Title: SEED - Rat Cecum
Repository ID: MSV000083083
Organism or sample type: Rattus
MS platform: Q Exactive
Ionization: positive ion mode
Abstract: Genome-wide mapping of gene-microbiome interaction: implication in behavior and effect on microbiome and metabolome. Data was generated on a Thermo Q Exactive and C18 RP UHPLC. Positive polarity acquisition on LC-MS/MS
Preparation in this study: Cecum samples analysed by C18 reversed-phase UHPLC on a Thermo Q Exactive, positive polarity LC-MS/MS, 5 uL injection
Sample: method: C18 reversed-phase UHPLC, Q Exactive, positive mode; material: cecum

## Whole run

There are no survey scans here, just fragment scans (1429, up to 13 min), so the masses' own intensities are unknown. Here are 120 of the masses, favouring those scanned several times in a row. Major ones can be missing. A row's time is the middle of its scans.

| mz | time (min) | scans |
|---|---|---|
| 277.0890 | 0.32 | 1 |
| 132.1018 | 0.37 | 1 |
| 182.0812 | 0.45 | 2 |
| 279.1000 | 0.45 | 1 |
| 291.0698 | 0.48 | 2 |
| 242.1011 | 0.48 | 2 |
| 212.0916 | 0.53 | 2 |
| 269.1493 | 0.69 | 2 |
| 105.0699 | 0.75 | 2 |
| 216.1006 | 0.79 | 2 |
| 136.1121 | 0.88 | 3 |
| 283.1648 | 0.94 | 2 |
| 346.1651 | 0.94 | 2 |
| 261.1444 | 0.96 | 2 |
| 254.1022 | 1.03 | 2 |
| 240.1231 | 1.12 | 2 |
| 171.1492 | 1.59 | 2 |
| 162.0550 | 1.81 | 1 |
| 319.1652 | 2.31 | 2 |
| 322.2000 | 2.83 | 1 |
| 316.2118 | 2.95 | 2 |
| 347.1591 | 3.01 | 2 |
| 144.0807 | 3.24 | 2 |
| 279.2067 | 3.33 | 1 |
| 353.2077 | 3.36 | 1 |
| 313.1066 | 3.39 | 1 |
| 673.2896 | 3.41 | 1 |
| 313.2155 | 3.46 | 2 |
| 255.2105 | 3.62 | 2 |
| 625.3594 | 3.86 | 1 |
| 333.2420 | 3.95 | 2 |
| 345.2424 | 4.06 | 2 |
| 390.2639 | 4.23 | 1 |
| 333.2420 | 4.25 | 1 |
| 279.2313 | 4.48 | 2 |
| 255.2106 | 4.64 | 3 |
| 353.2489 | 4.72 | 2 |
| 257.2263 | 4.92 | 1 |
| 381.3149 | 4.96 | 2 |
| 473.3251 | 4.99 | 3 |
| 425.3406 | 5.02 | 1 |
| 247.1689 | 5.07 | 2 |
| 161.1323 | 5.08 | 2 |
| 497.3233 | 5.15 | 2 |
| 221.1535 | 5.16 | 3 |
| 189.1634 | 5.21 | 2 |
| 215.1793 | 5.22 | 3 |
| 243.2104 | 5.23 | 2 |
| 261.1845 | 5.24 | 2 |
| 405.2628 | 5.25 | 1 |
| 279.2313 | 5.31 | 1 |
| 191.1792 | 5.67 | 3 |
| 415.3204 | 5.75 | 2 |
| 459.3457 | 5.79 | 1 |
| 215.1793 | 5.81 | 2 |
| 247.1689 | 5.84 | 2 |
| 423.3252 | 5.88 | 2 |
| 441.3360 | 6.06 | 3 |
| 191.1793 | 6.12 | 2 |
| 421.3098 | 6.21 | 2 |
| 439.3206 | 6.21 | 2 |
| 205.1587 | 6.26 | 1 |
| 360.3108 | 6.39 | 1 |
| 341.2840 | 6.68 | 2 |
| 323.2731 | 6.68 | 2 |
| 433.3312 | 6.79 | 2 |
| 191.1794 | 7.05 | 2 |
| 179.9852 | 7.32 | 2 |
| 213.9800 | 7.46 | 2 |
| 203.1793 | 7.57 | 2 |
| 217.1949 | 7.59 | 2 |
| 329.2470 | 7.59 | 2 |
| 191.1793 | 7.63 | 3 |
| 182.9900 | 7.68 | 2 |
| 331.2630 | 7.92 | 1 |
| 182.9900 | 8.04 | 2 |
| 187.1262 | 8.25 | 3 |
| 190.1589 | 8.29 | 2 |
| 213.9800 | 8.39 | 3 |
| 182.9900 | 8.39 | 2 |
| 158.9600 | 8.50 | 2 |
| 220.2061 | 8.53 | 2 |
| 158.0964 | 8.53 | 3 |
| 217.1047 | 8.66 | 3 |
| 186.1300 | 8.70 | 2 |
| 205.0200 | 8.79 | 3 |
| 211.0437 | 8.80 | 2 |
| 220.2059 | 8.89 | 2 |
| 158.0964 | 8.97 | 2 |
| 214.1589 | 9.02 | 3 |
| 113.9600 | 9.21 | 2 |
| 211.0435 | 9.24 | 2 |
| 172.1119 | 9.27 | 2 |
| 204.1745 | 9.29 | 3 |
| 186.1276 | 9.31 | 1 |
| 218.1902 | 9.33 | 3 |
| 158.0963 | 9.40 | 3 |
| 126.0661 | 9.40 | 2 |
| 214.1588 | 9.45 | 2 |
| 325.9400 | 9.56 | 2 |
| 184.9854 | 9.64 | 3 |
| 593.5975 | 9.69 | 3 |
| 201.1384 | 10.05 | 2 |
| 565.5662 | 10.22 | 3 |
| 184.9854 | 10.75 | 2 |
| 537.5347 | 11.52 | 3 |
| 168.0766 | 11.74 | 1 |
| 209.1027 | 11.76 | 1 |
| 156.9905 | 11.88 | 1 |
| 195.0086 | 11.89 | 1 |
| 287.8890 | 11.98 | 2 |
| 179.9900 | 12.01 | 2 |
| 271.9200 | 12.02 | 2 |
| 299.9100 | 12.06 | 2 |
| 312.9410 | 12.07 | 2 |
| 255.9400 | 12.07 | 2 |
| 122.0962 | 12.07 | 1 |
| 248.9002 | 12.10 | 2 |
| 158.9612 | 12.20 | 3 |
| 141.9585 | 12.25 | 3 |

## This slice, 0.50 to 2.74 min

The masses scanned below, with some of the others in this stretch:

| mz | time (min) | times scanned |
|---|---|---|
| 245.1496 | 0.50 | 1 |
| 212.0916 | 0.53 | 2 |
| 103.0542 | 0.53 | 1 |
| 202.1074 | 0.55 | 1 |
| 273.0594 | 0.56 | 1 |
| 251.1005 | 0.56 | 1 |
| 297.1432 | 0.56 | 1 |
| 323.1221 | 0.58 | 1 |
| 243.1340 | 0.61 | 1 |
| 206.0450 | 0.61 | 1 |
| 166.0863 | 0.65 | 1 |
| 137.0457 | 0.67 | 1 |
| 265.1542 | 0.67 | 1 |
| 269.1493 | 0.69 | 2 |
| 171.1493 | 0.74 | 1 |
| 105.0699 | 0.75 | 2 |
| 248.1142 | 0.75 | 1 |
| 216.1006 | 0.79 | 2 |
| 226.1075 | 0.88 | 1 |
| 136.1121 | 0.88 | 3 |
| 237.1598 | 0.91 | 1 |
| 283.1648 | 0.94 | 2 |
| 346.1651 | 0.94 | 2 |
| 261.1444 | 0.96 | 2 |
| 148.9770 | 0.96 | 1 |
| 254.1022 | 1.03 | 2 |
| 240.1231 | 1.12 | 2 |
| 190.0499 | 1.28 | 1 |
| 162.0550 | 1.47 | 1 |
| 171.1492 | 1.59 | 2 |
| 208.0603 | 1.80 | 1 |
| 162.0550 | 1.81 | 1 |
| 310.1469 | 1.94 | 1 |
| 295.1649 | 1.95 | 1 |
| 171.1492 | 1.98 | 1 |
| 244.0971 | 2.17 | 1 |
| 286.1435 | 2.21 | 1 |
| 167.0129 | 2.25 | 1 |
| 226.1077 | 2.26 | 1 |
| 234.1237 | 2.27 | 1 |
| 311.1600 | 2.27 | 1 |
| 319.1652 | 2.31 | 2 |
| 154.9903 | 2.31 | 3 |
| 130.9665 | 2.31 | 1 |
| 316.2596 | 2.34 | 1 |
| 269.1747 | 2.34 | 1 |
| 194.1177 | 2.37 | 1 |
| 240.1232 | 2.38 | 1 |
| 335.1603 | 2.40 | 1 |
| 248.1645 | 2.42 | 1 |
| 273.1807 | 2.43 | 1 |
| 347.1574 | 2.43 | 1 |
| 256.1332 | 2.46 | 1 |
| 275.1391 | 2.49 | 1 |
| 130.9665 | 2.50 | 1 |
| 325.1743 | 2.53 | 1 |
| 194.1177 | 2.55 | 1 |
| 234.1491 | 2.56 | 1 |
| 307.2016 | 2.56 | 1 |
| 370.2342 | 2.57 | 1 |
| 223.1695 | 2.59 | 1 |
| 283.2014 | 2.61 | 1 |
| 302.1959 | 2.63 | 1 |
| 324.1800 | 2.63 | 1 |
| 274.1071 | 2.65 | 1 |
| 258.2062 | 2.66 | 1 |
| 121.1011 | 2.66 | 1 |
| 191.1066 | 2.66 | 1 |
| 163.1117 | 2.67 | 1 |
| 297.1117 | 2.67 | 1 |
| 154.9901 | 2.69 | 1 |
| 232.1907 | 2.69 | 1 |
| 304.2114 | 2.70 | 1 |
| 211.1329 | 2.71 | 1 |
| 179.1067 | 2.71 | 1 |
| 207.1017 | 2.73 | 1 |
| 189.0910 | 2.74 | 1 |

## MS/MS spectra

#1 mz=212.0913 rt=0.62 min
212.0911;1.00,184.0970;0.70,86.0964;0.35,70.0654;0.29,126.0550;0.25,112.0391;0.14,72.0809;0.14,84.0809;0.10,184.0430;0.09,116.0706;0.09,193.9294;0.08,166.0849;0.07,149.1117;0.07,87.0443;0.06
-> Ion formula C10H14NO4+; adduct and structure open.
Chance of each structure for C10H15NO5 [M+H-H2O]+: 1-(4-carboxybutanoyl)pyrrolidine-2-carboxylic acid, O=C(O)CCCC(=O)N1CCCC1C(=O)O, p=12%; not listed, p=88%
Peak formulas, by exact mass: 70.0654 C4H8N+; 72.0809 C4H10N+; 84.0809 C5H10N+; 87.0443 C4H7O2+; 112.0391 C5H6NO2+; 116.0706 C5H10NO2+; 126.0550 C6H8NO2+; 184.0970 C9H14NO3+; 212.0911 C10H14NO4+ (precursor)

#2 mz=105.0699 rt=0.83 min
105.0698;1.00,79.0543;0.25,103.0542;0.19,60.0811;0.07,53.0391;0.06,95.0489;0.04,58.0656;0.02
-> Ion formula C8H9+; adduct and structure open.
Peak formulas, by exact mass: 53.0391 C4H5+; 79.0543 C6H7+; 105.0698 C8H9+ (precursor)

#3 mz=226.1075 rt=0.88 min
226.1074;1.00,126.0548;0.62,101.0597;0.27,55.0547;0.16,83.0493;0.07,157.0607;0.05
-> Ion formula probably C11H16NO4+.
Chance of each structure for C11H15NO4 [M+H]+: 5-(3-hydroxy-2-methyl-4-oxo-1-pyridinyl)pentanoic acid, Cc1c(O)c(=O)ccn1CCCCC(=O)O, p=35%; not listed, p=65%
Peak formulas, by exact mass: 55.0547 C4H7+; 83.0493 C5H7O+; 101.0597 C5H9O2+; 126.0548 C6H8NO2+; 226.1074 C11H16NO4+ (precursor)

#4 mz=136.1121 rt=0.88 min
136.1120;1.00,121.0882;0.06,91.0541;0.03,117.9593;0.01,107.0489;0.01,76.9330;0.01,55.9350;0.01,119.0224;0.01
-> Ion formula C9H14N+; adduct and structure open.
Peak formulas, by exact mass: 91.0541 C7H7+; 121.0882 C8H11N+•; 136.1120 C9H14N+ (precursor)

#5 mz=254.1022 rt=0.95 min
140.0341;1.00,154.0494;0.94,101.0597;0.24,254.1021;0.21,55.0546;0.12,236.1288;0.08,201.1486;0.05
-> Ion formula C12H16NO5+; adduct and structure open. Class: Pyridines and derivatives.
Peak formulas, by exact mass: 55.0546 C4H7+; 101.0597 C5H9O2+; 140.0341 C6H6NO3+; 154.0494 C7H8NO3+; 254.1021 C12H16NO5+ (precursor)

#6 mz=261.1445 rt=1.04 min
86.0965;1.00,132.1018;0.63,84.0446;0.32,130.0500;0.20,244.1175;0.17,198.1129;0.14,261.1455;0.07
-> Putatively gamma-Glutamylleucine (C11H20N2O5, [M+H]+): CC(C)CC(NC(=O)CCC(N)C(=O)O)C(=O)O No standard was run, so an isomer is possible. Class: Organic acids and derivatives / Carboxylic acids and derivatives.
Peak formulas, by exact mass: 84.0446 C4H6NO+; 86.0965 C5H12N+; 130.0500 C5H8NO3+; 132.1018 C6H14NO2+; 198.1129 C10H16NO3+; 244.1175 C11H18NO5+; 261.1455 C11H21N2O5+ (precursor)

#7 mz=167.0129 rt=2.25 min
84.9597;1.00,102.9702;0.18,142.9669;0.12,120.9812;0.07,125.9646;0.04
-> Reads as calcium adduct ion (CaC5H7N2O2+).

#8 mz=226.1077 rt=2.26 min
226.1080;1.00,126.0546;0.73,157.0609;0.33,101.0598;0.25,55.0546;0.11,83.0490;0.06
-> Ion formula probably C11H16NO4+.
Chance of each structure for C11H15NO4 [M+H]+: 5-(3-hydroxy-2-methyl-4-oxo-1-pyridinyl)pentanoic acid, Cc1c(O)c(=O)ccn1CCCCC(=O)O, p=35%; not listed, p=65%
Peak formulas, by exact mass: 55.0546 C4H7+; 83.0490 C5H7O+; 101.0598 C5H9O2+; 126.0546 C6H8NO2+; 226.1080 C11H16NO4+ (precursor)

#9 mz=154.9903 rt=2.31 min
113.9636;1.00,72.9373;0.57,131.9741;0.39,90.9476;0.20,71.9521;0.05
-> Likely inorganic or metal-containing ion.

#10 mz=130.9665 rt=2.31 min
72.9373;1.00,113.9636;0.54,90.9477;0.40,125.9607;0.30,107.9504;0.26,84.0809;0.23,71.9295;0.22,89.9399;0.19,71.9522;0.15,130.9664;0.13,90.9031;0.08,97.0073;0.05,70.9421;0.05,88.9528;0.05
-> Likely inorganic or metal-containing ion.

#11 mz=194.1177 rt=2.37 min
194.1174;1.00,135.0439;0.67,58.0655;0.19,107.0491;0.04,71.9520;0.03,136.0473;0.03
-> Tentatively (4-carboxyphenyl)methyl-trimethylazanium, C[N+](C)(C)Cc1ccc(C(=O)O)cc1 or a related isomer (C11H16NO2, [M]+).
Chance of each structure for C11H16NO2 [M]+: (4-carboxyphenyl)methyl-trimethylazanium, C[N+](C)(C)Cc1ccc(C(=O)O)cc1, p=35%; (3-carboxyphenyl)methyl-trimethylazanium, C[N+](C)(C)Cc1cccc(C(=O)O)c1, p=6%; not listed, p=59%
Peak formulas, by exact mass: 58.0655 C3H8N+; 107.0491 C7H7O+; 135.0439 C8H7O2+; 194.1174 C11H16NO2+ (precursor)

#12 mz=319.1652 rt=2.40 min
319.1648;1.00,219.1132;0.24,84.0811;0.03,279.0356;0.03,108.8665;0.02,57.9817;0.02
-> C17H23N2O4+; most likely C17H22N2O4 as [M+H]+. No structure assigned.
Peak formulas, by exact mass: 84.0811 C5H10N+; 219.1132 C12H15N2O2+; 319.1648 C17H23N2O4+ (precursor)

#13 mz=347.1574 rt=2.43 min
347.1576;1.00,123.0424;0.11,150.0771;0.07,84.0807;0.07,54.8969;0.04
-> Ion formula C16H24N2NaO5+; adduct and structure open. Another ion of the same compound would help confirm this.
Peak formulas, by exact mass: 84.0807 C5H10N+; 123.0424 C5H8NaO2+; 347.1576 C16H24N2NaO5+ (precursor)

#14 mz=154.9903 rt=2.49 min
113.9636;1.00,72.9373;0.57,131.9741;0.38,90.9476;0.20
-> Likely inorganic or metal-containing ion.

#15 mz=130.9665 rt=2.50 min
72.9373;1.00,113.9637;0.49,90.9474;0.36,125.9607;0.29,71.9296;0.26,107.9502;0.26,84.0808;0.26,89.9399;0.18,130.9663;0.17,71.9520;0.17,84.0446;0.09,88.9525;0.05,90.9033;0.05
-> Likely inorganic or metal-containing ion.

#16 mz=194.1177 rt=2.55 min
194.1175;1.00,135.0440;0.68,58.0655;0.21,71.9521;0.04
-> Tentatively (4-carboxyphenyl)methyl-trimethylazanium, C[N+](C)(C)Cc1ccc(C(=O)O)cc1 (C11H16NO2, [M]+).
Chance of each structure for C11H16NO2 [M]+: (4-carboxyphenyl)methyl-trimethylazanium, C[N+](C)(C)Cc1ccc(C(=O)O)cc1, p=58%; (3-carboxyphenyl)methyl-trimethylazanium, C[N+](C)(C)Cc1cccc(C(=O)O)c1, p=6%; not listed, p=36%
Peak formulas, by exact mass: 58.0655 C3H8N+; 135.0440 C8H7O2+; 194.1175 C11H16NO2+ (precursor)

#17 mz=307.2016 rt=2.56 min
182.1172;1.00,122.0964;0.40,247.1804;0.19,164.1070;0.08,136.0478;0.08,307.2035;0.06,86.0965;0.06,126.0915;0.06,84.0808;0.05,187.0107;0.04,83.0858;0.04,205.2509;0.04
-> Ion formula probably C17H27N2O3+.
Peak formulas, by exact mass: 83.0858 C6H11+; 84.0808 C5H10N+; 86.0965 C5H12N+; 122.0964 C8H12N+; 126.0915 C7H12NO+; 164.1070 C10H14NO+; 182.1172 C10H16NO2+; 247.1804 C15H23N2O+; 307.2035 C17H27N2O3+ (precursor)

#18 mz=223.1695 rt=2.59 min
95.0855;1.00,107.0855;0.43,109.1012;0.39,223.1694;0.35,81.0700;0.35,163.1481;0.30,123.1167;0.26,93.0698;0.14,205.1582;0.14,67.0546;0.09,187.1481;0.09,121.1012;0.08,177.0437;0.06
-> Ion formula C14H23O2+; adduct and structure open.
Peak formulas, by exact mass: 67.0546 C5H7+; 81.0700 C6H9+; 93.0698 C7H9+; 95.0855 C7H11+; 107.0855 C8H11+; 109.1012 C8H13+; 121.1012 C9H13+; 123.1167 C9H15+; 163.1481 C12H19+; 187.1481 C14H19+; 205.1582 C14H21O+; 223.1694 C14H23O2+ (precursor)

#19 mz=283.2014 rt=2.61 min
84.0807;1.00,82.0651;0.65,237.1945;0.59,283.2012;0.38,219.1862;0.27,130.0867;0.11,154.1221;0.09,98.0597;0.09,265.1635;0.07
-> Ion formula C15H27N2O3+; adduct and structure open. Class: Carboxylic acids and derivatives.
Peak formulas, by exact mass: 82.0651 C5H8N+; 84.0807 C5H10N+; 98.0597 C5H8NO+; 130.0867 C6H12NO2+; 154.1221 C9H16NO+; 219.1862 C14H23N2+; 283.2012 C15H27N2O3+ (precursor)

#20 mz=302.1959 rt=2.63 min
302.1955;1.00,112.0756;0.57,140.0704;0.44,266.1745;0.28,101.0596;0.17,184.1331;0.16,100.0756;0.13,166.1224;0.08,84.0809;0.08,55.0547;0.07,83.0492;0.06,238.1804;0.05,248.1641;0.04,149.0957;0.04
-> C15H28NO5+; most likely C15H27NO5 as [M+H]+. No structure assigned. Class: Fatty Acyls.
Peak formulas, by exact mass: 55.0547 C4H7+; 83.0492 C5H7O+; 84.0809 C5H10N+; 100.0756 C5H10NO+; 101.0596 C5H9O2+; 112.0756 C6H10NO+; 140.0704 C7H10NO2+; 149.0957 C10H13O+; 166.1224 C10H16NO+; 184.1331 C10H18NO2+; 238.1804 C14H24NO2+; 248.1641 C15H22NO2+; 266.1745 C15H24NO3+; 302.1955 C15H28NO5+ (precursor)

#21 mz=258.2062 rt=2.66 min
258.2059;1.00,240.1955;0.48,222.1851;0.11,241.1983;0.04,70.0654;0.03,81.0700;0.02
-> C14H28NO3+; most likely C14H27NO3 as [M+H]+. No structure assigned.
Chance of each structure for C14H27NO3 [M+H]+: CC1NC(CCCCCCCC(=O)O)CCC1O, p=21%; not listed, p=79%
Peak formulas, by exact mass: 70.0654 C4H8N+; 81.0700 C6H9+; 222.1851 C14H24NO+; 240.1955 C14H26NO2+; 258.2059 C14H28NO3+ (precursor)

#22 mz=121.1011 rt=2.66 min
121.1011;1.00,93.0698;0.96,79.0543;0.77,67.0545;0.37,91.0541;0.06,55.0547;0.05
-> Ion formula C9H13+; adduct and structure open.
Peak formulas, by exact mass: 55.0547 C4H7+; 67.0545 C5H7+; 79.0543 C6H7+; 91.0541 C7H7+; 93.0698 C7H9+; 121.1011 C9H13+ (precursor)

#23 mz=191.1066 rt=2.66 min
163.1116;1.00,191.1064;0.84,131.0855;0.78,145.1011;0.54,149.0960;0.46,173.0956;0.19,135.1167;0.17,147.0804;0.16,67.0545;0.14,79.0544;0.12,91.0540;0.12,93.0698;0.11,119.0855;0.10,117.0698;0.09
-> Ion formula C12H15O2+; adduct and structure open.
Peak formulas, by exact mass: 67.0545 C5H7+; 79.0544 C6H7+; 91.0540 C7H7+; 93.0698 C7H9+; 117.0698 C9H9+; 119.0855 C9H11+; 131.0855 C10H11+; 135.1167 C10H15+; 145.1011 C11H13+; 147.0804 C10H11O+; 149.0960 C10H13O+; 163.1116 C11H15O+; 173.0956 C12H13O+; 191.1064 C12H15O2+ (precursor)

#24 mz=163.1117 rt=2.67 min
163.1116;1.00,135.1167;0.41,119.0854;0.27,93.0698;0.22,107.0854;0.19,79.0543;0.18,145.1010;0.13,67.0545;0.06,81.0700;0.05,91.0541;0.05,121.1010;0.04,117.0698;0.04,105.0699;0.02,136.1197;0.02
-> Ion formula C11H15O+; adduct and structure open.
Peak formulas, by exact mass: 67.0545 C5H7+; 79.0543 C6H7+; 81.0700 C6H9+; 91.0541 C7H7+; 93.0698 C7H9+; 105.0699 C8H9+; 107.0854 C8H11+; 117.0698 C9H9+; 119.0854 C9H11+; 121.1010 C9H13+; 135.1167 C10H15+; 145.1010 C11H13+; 163.1116 C11H15O+ (precursor)

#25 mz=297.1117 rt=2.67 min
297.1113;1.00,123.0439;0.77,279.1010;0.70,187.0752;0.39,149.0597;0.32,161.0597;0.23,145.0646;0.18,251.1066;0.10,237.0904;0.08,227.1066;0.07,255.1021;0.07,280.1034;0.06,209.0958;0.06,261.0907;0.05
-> Ion formula C18H17O4+; adduct and structure open.
Peak formulas, by exact mass: 123.0439 C7H7O2+; 145.0646 C10H9O+; 149.0597 C9H9O2+; 161.0597 C10H9O2+; 187.0752 C12H11O2+; 209.0958 C15H13O+; 227.1066 C15H15O2+; 237.0904 C16H13O2+; 251.1066 C17H15O2+; 255.1021 C16H15O3+; 261.0907 C18H13O2+; 279.1010 C18H15O3+; 297.1113 C18H17O4+ (precursor)

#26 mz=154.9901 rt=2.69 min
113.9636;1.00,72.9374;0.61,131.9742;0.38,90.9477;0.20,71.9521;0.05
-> Likely inorganic or metal-containing ion.

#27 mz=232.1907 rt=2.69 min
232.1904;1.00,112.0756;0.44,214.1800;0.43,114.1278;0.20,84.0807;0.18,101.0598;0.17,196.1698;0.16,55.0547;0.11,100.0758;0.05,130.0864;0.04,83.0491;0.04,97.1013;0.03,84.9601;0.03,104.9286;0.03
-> C12H26NO3+; most likely C12H25NO3 as [M+H]+. No structure assigned.
Peak formulas, by exact mass: 55.0547 C4H7+; 83.0491 C5H7O+; 84.0807 C5H10N+; 97.1013 C7H13+; 100.0758 C5H10NO+; 101.0598 C5H9O2+; 112.0756 C6H10NO+; 114.1278 C7H16N+; 130.0864 C6H12NO2+; 196.1698 C12H22NO+; 214.1800 C12H24NO2+; 232.1904 C12H26NO3+ (precursor)

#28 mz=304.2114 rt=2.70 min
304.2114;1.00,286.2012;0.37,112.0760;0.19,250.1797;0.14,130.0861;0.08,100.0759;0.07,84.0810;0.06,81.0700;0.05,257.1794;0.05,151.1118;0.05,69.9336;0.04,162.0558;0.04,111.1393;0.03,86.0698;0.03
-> C15H30NO5+; most likely C15H29NO5 as [M+H]+. No structure assigned.
Peak formulas, by exact mass: 81.0700 C6H9+; 84.0810 C5H10N+; 100.0759 C5H10NO+; 112.0760 C6H10NO+; 130.0861 C6H12NO2+; 151.1118 C10H15O+; 250.1797 C15H24NO2+; 286.2012 C15H28NO4+; 304.2114 C15H30NO5+ (precursor)

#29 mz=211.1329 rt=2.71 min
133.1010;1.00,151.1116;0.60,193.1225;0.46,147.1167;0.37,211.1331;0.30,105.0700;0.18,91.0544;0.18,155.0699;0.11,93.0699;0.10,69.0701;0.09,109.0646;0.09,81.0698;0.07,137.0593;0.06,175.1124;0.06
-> Neutral formula C12H18O3 ([M+H]+); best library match Jasmonic acid, SMILES CCC=CCC1C(=O)CCC1CC(=O)O. No standard was run, so an isomer is possible. Class: Fatty Acyls.
Peak formulas, by exact mass: 81.0698 C6H9+; 91.0544 C7H7+; 93.0699 C7H9+; 105.0700 C8H9+; 109.0646 C7H9O+; 133.1010 C10H13+; 137.0593 C8H9O2+; 147.1167 C11H15+; 151.1116 C10H15O+ (*C1CCC(=O)C1CC=CCC); 155.0699 C8H11O3+ (*CC1C(=O)CCC1CC(=O)O); 175.1124 C12H15O+; 193.1225 C12H17O2+; 211.1331 C12H19O3+ (precursor)

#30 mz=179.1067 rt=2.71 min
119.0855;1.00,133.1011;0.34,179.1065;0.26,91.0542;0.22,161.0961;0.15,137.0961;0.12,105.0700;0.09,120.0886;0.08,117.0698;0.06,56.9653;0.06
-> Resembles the [M+H-H2O]+ spectrum of 3-hydroxy-4,6-nonadienoic acid (CCC=CC=CC(O)CC(=O)O, m/z 153.0910); the precursor differs by +C2H2. That gives C11H15O2+. Likely change: C2H2 more (two carbons and a double bond). The formula is firmer than the structure.
Peak formulas, by exact mass: 91.0542 C7H7+; 105.0700 C8H9+; 117.0698 C9H9+; 119.0855 C9H11+; 133.1011 C10H13+; 137.0961 C9H13O+; 161.0961 C11H13O+; 179.1065 C11H15O2+ (precursor)

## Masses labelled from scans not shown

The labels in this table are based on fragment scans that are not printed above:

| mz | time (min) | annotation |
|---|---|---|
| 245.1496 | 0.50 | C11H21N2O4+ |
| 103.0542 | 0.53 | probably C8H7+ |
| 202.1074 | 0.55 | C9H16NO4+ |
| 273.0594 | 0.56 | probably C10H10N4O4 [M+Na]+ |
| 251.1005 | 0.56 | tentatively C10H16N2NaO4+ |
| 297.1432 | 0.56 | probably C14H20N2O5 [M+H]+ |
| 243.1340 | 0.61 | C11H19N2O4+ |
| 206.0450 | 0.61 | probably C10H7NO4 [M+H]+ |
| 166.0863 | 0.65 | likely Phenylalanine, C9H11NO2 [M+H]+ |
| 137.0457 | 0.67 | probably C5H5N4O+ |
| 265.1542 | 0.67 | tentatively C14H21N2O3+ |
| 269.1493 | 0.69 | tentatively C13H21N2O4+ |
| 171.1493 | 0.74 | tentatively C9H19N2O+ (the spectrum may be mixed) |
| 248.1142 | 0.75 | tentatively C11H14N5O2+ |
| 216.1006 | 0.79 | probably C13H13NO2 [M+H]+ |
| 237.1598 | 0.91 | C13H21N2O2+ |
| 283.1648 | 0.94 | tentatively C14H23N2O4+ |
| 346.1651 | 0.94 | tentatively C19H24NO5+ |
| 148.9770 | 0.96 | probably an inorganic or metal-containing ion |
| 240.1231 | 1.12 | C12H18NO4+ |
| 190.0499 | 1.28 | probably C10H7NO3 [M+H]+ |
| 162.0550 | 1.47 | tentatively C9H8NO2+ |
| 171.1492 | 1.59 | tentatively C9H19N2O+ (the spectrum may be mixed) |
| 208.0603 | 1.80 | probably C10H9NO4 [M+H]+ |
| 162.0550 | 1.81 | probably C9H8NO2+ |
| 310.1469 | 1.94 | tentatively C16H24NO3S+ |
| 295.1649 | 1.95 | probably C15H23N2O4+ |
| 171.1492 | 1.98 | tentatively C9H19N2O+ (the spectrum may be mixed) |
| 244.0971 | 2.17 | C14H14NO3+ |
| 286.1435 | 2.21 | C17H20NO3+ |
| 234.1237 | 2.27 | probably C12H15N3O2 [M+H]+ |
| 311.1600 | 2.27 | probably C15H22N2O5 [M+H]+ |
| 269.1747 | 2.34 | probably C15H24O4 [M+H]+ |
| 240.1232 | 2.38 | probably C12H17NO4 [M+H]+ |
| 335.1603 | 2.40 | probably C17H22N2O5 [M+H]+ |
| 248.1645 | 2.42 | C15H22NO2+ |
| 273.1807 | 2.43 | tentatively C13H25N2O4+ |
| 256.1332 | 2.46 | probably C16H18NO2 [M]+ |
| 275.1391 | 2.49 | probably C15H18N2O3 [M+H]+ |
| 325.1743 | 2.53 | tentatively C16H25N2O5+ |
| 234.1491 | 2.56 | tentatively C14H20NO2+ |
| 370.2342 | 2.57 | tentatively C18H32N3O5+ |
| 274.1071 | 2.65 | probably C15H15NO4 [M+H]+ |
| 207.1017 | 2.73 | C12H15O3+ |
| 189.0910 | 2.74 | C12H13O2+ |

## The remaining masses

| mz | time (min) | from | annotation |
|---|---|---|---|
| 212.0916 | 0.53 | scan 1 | C10H14NO4+ |
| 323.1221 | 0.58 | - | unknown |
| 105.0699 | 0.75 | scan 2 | C8H9+ |
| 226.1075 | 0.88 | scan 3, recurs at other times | tentatively C11H16NO4+ (perhaps background, or a peak's tail) |
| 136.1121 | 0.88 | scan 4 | C9H14N+ |
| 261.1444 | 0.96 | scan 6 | putatively gamma-Glutamylleucine or an isomer, C11H20N2O5 [M+H]+ |
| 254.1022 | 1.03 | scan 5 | C12H16NO5+ |
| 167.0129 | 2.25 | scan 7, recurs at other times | probably a calcium adduct ion (perhaps background, or a peak's tail) |
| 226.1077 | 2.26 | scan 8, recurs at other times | tentatively C11H16NO4+ (perhaps background, or a peak's tail) |
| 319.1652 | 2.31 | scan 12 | probably C17H22N2O4 [M+H]+ |
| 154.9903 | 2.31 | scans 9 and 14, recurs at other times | probably an inorganic or metal-containing ion (perhaps background, or a peak's tail) |
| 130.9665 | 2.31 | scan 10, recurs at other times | probably an inorganic or metal-containing ion (perhaps background, or a peak's tail) |
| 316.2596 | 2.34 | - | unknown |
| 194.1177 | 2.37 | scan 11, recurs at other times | tentatively (4-carboxyphenyl)methyl-trimethylazanium or an isomer, C11H16NO2 [M]+, usually a lab contaminant (perhaps background, or a peak's tail) |
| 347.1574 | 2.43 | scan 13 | probably C16H24N2NaO5+ |
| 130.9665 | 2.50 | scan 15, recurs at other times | probably an inorganic or metal-containing ion (perhaps background, or a peak's tail) |
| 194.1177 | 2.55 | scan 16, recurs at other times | tentatively (4-carboxyphenyl)methyl-trimethylazanium, C11H16NO2 [M]+, usually a lab contaminant (perhaps background, or a peak's tail) |
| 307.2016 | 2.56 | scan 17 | tentatively C17H27N2O3+ |
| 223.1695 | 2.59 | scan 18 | C14H23O2+ |
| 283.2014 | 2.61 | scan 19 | C15H27N2O3+ |
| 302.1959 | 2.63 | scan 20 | probably C15H27NO5 [M+H]+ |
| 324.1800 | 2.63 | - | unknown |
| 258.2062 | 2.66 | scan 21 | probably C14H27NO3 [M+H]+ |
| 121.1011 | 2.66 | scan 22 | C9H13+ |
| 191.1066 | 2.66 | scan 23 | C12H15O2+ |
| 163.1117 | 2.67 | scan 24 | C11H15O+ |
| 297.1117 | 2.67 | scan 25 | C18H17O4+ |
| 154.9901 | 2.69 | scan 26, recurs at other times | probably an inorganic or metal-containing ion (perhaps background, or a peak's tail) |
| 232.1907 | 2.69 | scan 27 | probably C12H25NO3 [M+H]+ |
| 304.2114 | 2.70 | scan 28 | probably C15H29NO5 [M+H]+ |
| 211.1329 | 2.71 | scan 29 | putatively Jasmonic acid, C12H18O3 [M+H]+ |
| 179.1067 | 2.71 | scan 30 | C11H15O2+ |